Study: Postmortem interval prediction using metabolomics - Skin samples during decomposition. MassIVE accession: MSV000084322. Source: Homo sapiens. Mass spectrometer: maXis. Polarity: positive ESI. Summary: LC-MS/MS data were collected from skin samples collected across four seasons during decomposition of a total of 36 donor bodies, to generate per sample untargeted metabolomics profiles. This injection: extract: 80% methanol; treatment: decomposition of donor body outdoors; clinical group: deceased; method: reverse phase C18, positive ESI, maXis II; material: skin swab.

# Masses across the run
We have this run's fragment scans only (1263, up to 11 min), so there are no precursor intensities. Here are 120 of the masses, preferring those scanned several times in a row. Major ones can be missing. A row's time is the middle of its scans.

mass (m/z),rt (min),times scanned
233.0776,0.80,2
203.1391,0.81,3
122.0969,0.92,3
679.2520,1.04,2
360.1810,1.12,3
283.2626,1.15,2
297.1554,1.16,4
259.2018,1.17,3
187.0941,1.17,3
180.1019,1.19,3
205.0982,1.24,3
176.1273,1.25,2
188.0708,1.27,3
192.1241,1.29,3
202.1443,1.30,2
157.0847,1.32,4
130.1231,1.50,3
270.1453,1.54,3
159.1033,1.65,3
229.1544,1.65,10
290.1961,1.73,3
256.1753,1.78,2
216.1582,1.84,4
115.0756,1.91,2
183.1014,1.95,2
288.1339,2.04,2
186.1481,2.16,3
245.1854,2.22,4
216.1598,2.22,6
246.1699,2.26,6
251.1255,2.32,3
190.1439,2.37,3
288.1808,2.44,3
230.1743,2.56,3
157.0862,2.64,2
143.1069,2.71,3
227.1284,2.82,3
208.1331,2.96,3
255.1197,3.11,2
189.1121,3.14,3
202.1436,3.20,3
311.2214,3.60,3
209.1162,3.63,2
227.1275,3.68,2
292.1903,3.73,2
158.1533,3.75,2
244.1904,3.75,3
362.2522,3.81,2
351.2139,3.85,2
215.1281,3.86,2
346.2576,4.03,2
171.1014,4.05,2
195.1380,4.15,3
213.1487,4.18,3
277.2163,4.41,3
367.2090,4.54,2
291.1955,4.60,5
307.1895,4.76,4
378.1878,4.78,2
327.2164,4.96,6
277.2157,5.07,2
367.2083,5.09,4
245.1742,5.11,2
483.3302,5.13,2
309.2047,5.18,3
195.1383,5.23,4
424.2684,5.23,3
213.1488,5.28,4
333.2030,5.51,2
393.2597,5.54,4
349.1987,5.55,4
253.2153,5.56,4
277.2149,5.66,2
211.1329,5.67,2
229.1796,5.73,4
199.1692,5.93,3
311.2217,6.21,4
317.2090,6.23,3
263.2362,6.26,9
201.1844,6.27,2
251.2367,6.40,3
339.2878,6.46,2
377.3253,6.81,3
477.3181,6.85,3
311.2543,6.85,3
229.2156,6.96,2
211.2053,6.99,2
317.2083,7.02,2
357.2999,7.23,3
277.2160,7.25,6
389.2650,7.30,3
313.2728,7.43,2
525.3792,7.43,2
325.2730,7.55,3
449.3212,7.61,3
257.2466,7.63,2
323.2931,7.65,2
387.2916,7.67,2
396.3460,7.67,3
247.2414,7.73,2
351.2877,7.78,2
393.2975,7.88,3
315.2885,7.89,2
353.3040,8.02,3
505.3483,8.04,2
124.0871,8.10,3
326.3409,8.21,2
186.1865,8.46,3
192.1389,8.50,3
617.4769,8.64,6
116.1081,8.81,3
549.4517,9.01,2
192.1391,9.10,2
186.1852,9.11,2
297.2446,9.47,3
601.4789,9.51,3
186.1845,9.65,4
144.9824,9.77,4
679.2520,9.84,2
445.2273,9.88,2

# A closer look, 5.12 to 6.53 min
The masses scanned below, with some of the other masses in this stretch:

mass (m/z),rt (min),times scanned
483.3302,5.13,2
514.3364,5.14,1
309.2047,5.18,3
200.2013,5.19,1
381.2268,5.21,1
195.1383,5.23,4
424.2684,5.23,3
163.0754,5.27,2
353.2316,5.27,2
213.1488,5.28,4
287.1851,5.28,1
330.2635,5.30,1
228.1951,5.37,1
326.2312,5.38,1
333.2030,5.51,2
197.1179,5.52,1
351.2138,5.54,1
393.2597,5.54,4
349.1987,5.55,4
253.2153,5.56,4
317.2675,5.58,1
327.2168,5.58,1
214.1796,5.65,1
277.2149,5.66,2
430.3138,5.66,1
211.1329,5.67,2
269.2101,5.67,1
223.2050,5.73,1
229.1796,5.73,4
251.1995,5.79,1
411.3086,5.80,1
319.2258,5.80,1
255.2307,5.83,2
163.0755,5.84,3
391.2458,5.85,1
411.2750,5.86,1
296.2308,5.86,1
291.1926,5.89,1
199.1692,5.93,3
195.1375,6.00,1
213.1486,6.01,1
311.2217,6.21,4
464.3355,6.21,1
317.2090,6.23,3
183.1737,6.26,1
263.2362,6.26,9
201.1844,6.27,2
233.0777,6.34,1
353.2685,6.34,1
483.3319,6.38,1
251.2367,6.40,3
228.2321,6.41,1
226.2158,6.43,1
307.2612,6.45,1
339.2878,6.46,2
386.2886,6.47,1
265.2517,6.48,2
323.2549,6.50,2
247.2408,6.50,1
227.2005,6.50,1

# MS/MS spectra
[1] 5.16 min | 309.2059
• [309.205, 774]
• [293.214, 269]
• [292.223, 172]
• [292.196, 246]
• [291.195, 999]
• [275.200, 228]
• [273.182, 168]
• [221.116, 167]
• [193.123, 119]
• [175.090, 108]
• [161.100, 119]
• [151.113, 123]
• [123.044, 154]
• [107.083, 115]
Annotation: Composition C18H29O4+; not identified further.
Fragment ions:
- 123.044 C7H7O2+ (loss of C11H22O2)
- 151.113 C10H15O+ (loss of C8H14O3)
- 193.123 C12H17O2+ (loss of C6H12O2)
- 221.116 C13H17O3+ (loss of C5H12O)
- 273.182 C18H25O2+ (loss of 2 H2O)
- 291.195 C18H27O3+ (loss of H2O)
- 309.205 C18H29O4+ (precursor)

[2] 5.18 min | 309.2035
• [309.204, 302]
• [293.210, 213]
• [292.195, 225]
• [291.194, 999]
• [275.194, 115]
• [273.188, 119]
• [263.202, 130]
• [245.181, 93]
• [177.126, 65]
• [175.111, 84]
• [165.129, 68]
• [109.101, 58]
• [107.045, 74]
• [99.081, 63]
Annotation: Ion formula probably C18H29O4+.
Fragment ions:
- 99.081 C6H11O+
- 109.101 C8H13+
- 165.129 C11H17O+ (loss of C7H12O3)
- 175.111 C12H15O+ (loss of C6H14O3)
- 177.126 C12H17O+ (loss of C6H12O3)
- 263.202 C17H27O2+ (loss of CH2O2)
- 273.188 C18H25O2+ (loss of 2 H2O)
- 291.194 C18H27O3+ (loss of H2O)
- 309.204 C18H29O4+ (precursor)

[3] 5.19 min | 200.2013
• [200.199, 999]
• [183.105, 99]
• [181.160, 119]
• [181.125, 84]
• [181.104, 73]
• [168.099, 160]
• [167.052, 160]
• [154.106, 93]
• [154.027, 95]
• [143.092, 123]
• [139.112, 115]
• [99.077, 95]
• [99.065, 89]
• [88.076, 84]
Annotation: Ion formula probably C12H26NO+. This scan alone may not settle the call.

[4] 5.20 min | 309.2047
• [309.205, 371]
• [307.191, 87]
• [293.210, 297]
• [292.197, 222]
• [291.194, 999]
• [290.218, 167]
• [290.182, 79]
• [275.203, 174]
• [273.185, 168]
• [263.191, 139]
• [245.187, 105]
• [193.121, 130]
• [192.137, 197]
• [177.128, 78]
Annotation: Ion formula probably C18H29O4+.
Fragment ions:
- 177.128 C12H17O+ (loss of C6H12O3)
- 193.121 C12H17O2+ (loss of C6H12O2)
- 273.185 C18H25O2+ (loss of 2 H2O)
- 291.194 C18H27O3+ (loss of H2O)
- 309.205 C18H29O4+ (precursor)

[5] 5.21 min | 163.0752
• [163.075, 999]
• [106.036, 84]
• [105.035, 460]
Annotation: Composition C10H11O2+; not identified further.
Ranked candidates:
- Allyl benzoate, C=CCOC(=O)c1ccccc1 as [M+H]+ 0.21
- Benzoylacetone, CC(=O)CC(=O)c1ccccc1 as [M+H]+ 0.11
- 3-hydroxypropyl benzoate, O=C(OCCCO)c1ccccc1 as [M+H-H2O]+ 0.06
- other 0.62
Fragment ions:
- 105.035 C7H5O+ (loss of C3H6O)
- 163.075 C10H11O2+ (precursor)

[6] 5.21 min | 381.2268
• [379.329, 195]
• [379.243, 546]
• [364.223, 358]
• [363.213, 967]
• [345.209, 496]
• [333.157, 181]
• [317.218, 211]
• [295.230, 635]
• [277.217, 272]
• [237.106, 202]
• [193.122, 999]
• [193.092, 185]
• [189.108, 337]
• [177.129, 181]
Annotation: Ion formula probably C21H33O6+.
Fragment ions:
- 177.129 C12H17O+
- 193.122 C12H17O2+ (loss of C9H16O4)
- 277.217 C18H29O2+ (loss of C3H4O4)
- 295.230 C18H31O3+ (loss of C3H2O3)
- 345.209 C21H29O4+ (loss of 2 H2O)
- 363.213 C21H31O5+ (loss of H2O)

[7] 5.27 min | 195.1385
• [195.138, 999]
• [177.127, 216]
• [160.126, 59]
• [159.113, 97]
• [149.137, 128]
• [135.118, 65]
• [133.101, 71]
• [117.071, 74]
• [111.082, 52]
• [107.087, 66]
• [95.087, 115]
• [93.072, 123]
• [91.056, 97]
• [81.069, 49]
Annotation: Composition C12H19O2+; not identified further.
Fragment ions:
- 81.069 C6H9+ (loss of C6H10O2)
- 93.072 C7H9+ (loss of C5H10O2)
- 95.087 C7H11+ (loss of C5H8O2)
- 107.087 C8H11+ (loss of C4H8O2)
- 111.082 C7H11O+ (loss of C5H8O)
- 117.071 C9H9+
- 133.101 C10H13+ (loss of C2H6O2)
- 135.118 C10H15+ (loss of C2H4O2)
- 177.127 C12H17O+ (loss of H2O)
- 195.138 C12H19O2+ (precursor)

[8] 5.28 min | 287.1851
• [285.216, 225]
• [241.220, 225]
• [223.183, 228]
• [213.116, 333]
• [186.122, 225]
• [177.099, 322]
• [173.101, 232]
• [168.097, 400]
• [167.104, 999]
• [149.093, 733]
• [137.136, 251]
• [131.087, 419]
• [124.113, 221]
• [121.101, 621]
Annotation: By mass alone: 124.113 C8H14N+.

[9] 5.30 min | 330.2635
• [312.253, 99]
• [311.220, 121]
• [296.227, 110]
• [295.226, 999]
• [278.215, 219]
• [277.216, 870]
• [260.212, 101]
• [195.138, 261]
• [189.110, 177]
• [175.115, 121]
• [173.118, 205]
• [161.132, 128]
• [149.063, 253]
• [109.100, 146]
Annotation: Composition C18H36NO4+; not identified further.
Fragment ions:
- 109.100 C8H13+
- 161.132 C12H17+
- 173.118 C9H17O3+ (loss of C9H19NO)
- 189.110 C9H17O4+ (loss of C9H19N)
- 277.216 C18H29O2+ (loss of 2 H2O + NH3)
- 278.215 C17H28NO2+
- 295.226 C18H31O3+ (loss of H2O + NH3)
- 312.253 C18H34NO3+ (loss of H2O)

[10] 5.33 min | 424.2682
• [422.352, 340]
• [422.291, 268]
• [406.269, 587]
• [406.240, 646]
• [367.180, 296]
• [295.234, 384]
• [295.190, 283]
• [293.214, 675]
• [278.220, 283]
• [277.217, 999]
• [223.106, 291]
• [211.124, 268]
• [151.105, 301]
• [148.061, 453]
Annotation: Ion formula probably C23H38NO6+.

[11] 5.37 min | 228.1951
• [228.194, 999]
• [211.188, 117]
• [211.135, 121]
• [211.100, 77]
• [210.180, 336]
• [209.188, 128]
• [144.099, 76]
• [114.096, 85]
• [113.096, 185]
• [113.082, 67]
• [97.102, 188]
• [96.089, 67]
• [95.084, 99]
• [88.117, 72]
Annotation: Ion formula probably C13H26NO2+.

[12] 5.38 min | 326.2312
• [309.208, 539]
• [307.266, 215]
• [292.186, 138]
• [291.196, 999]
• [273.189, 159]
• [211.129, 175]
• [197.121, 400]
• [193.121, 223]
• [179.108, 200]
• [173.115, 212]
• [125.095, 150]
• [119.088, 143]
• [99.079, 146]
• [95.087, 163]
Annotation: Composition C18H32NO4+; not identified further.
Fragment ions:
- 95.087 C7H11+
- 99.079 C6H11O+
- 125.095 C8H13O+
- 179.108 C11H15O2+ (loss of C7H17NO2)
- 193.121 C12H17O2+ (loss of C6H15NO2)
- 291.196 C18H27O3+ (loss of H2O + NH3)
- 309.208 C18H29O4+ (loss of NH3)

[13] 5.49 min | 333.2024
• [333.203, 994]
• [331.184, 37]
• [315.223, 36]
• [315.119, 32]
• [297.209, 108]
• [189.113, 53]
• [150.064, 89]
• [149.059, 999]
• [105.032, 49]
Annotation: Composition C18H30NaO4+; not identified further. This ion alone may not settle the call.
Fragment ions:
- 189.113 C9H17O4+ (loss of C9H13Na)
- 297.209 C17H29O4+ (loss of CHNa)
- 333.203 C18H30NaO4+ (precursor)

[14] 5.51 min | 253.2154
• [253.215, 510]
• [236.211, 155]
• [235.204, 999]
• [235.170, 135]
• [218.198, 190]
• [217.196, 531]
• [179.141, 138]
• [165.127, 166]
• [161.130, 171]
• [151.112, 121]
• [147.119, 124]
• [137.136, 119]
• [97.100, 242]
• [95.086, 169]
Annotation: Composition C16H29O2+; not identified further.
Fragment ions:
- 95.086 C7H11+ (loss of C9H18O2)
- 97.100 C7H13+ (loss of C9H16O2)
- 151.112 C10H15O+ (loss of C6H14O)
- 165.127 C11H17O+ (loss of C5H12O)
- 179.141 C12H19O+ (loss of C4H10O)
- 217.196 C16H25+ (loss of 2 H2O)
- 235.204 C16H27O+ (loss of H2O)
- 253.215 C16H29O2+ (precursor)

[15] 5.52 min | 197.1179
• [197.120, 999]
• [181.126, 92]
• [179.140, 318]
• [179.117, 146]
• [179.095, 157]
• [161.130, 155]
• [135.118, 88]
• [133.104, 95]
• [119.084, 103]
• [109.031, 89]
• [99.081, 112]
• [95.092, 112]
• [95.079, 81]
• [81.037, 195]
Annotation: Mass differences fit CH2O2 + H2O to 133.104. By mass alone: 135.118 C10H15+.

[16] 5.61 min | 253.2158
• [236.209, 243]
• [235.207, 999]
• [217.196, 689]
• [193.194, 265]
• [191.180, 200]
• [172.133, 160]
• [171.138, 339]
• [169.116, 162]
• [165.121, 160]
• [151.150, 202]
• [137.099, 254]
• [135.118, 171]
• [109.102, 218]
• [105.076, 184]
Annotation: Composition C16H29O2+; not identified further.
Fragment ions:
- 109.102 C8H13+ (loss of C8H16O2)
- 135.118 C10H15+ (loss of C6H14O2)
- 151.150 C11H19+ (loss of C5H10O2)
- 171.138 C10H19O2+ (loss of C6H10)
- 191.180 C14H23+ (loss of C2H6O2)
- 193.194 C14H25+ (loss of C2H4O2)
- 217.196 C16H25+ (loss of 2 H2O)
- 235.207 C16H27O+ (loss of H2O)

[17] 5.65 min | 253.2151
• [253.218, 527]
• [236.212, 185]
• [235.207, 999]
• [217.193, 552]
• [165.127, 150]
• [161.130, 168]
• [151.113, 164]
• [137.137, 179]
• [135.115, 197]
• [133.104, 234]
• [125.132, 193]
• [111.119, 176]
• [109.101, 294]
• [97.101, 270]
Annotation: Composition C16H29O2+; not identified further.
Fragment ions:
- 97.101 C7H13+ (loss of C9H16O2)
- 109.101 C8H13+ (loss of C8H16O2)
- 125.132 C9H17+ (loss of C7H12O2)
- 135.115 C10H15+ (loss of C6H14O2)
- 151.113 C10H15O+ (loss of C6H14O)
- 165.127 C11H17O+ (loss of C5H12O)
- 217.193 C16H25+ (loss of 2 H2O)
- 235.207 C16H27O+ (loss of H2O)
- 253.218 C16H29O2+ (precursor)

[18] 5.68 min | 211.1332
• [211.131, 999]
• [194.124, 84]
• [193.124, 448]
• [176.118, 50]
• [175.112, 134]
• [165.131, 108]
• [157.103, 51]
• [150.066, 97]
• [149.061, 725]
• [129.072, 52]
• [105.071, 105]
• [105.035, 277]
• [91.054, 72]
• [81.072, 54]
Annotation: Ion C12H19O3+, likely [M+H]+ of C12H18O3; structure open.
Fragment ions:
- 91.054 C7H7+ (loss of C5H12O3)
- 105.035 C7H5O+
- 105.071 C8H9+ (loss of C4H10O3)
- 129.072 C10H9+
- 149.061 C9H9O2+
- 157.103 C12H13+ (loss of 3 H2O)
- 175.112 C12H15O+ (loss of 2 H2O)
- 193.124 C12H17O2+ (loss of H2O)
- 211.131 C12H19O3+ (precursor)

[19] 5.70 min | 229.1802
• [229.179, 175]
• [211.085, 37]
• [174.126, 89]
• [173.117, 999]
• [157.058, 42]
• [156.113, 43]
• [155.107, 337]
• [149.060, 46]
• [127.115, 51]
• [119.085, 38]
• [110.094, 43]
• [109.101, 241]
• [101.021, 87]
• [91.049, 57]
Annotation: Ion C13H25O3+, likely [M+H]+ of C13H24O3; structure open.
Ranked candidates for C13H24O3 [M+H]+:
- butyl 8-oxononanoate, CCCCOC(=O)CCCCCCC(C)=O 0.07
- butyl 3-oxononanoate, CCCCCCC(=O)CC(=O)OCCCC 0.03
- other 0.90
Fragment ions:
- 109.101 C8H13+ (loss of C5H12O3)
- 155.107 C9H15O2+ (loss of C4H10O)
- 173.117 C9H17O3+ (loss of C4H8)
- 229.179 C13H25O3+ (precursor)

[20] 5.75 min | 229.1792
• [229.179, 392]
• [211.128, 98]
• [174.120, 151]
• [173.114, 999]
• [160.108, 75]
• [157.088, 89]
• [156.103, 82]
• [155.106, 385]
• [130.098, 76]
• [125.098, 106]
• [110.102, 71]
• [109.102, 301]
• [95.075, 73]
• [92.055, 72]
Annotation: Ion formula probably C13H25O3+.

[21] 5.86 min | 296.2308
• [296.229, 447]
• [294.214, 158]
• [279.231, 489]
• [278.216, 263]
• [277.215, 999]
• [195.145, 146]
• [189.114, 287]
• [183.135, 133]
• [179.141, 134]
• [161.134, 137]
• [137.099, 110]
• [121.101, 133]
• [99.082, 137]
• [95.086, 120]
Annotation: Ion formula probably C18H31O3+. The selected precursor is its M+1 isotope peak.

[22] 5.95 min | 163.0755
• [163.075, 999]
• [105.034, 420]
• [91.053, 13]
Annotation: Composition C10H11O2+; not identified further. Possibly formed in the source.
Fragment ions:
- 105.034 C7H5O+ (loss of C3H6O)
- 163.075 C10H11O2+ (precursor)

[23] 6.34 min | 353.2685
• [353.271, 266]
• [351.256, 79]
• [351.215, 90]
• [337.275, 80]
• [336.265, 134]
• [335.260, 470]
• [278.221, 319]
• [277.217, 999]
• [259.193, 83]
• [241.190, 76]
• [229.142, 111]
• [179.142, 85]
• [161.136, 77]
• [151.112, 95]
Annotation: Ion formula probably C21H37O4+.
Fragment ions:
- 151.112 C10H15O+
- 179.142 C12H19O+ (loss of C9H18O3)
- 229.142 C12H21O4+ (loss of C9H16)
- 259.193 C14H27O4+ (loss of C7H10)
- 277.217 C18H29O2+ (loss of C3H8O2)
- 335.260 C21H35O3+ (loss of H2O)
- 353.271 C21H37O4+ (precursor)

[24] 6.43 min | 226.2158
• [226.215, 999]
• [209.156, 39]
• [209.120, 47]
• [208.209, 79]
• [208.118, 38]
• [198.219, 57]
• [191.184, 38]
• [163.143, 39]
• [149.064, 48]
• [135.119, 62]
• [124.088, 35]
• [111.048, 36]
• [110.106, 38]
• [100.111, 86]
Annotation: Ion formula probably C14H28NO+.

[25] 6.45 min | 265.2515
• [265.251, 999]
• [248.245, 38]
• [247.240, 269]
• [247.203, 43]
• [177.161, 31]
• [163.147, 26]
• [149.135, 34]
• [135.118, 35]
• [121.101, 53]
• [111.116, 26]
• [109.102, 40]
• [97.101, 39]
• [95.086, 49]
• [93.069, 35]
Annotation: Composition C18H33O+; not identified further.
Fragment ions:
- 93.069 C7H9+ (loss of C11H24O)
- 95.086 C7H11+ (loss of C11H22O)
- 97.101 C7H13+ (loss of C11H20O)
- 109.102 C8H13+ (loss of C10H20O)
- 111.116 C8H15+ (loss of C10H18O)
- 121.101 C9H13+ (loss of C9H20O)
- 135.118 C10H15+ (loss of C8H18O)
- 163.147 C12H19+ (loss of C6H14O)
- 247.240 C18H31+ (loss of H2O)
- 265.251 C18H33O+ (precursor)

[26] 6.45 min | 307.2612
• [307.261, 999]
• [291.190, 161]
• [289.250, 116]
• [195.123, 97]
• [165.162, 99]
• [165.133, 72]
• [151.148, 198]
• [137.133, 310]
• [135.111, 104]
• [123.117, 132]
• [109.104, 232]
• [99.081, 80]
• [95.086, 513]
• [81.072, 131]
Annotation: Composition C20H35O2+; not identified further.
Fragment ions:
- 95.086 C7H11+
- 99.081 C6H11O+
- 123.117 C9H15+ (loss of C11H20O2)
- 137.133 C10H17+ (loss of C10H18O2)
- 151.148 C11H19+ (loss of C9H16O2)
- 165.162 C12H21+ (loss of C8H14O2)
- 289.250 C20H33O+ (loss of H2O)
- 307.261 C20H35O2+ (precursor)

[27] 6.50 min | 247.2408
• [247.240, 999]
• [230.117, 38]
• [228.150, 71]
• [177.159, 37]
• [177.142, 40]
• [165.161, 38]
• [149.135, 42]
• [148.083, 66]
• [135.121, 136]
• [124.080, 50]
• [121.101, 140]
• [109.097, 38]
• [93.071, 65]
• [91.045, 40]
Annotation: Ion formula probably C18H31+.

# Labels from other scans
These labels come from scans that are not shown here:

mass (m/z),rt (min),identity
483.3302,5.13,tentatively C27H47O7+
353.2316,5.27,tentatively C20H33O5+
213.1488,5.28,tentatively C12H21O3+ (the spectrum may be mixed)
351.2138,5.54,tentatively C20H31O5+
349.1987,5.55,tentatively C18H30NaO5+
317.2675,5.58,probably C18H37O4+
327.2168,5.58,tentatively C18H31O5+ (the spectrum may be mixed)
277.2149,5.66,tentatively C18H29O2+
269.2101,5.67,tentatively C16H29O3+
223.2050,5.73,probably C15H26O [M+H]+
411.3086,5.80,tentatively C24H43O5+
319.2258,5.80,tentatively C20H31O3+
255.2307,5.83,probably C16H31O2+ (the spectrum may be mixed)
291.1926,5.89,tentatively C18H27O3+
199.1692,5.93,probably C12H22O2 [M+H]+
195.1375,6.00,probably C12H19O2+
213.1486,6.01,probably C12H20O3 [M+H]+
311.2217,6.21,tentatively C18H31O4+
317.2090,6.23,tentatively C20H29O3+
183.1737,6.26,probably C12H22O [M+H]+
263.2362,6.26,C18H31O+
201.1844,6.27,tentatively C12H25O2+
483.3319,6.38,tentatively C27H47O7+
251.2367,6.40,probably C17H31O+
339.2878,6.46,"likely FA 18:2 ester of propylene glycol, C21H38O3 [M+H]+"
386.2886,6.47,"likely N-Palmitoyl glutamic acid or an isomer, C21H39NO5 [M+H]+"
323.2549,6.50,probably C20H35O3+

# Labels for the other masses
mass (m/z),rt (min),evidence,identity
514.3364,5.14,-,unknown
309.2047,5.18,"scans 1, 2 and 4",C18H29O4+
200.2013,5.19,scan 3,tentatively C12H26NO+
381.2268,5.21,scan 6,tentatively C21H33O6+
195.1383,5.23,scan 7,C12H19O2+
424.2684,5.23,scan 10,tentatively C23H38NO6+
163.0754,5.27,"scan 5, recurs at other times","C10H11O2+ (perhaps background, or a peak's tail)"
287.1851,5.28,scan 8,unknown
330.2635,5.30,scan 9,C18H36NO4+
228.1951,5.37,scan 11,tentatively C13H26NO2+
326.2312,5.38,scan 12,C18H32NO4+
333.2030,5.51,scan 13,probably C18H30NaO4+
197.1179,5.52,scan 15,unknown
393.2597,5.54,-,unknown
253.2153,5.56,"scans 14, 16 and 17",C16H29O2+
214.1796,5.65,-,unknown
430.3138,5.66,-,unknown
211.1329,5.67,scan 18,probably C12H18O3 [M+H]+
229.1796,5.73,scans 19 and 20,probably C13H24O3 [M+H]+
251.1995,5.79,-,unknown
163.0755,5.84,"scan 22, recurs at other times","C10H11O2+ (perhaps background, or a peak's tail)"
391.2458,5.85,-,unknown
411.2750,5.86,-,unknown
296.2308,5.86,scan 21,perhaps an isotope peak of C18H31O3+
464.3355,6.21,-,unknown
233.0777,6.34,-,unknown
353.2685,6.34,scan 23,tentatively C21H37O4+
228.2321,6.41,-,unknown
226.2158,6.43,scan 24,tentatively C14H28NO+
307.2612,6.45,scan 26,C20H35O2+
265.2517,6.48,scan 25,C18H33O+
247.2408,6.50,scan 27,tentatively C18H31+
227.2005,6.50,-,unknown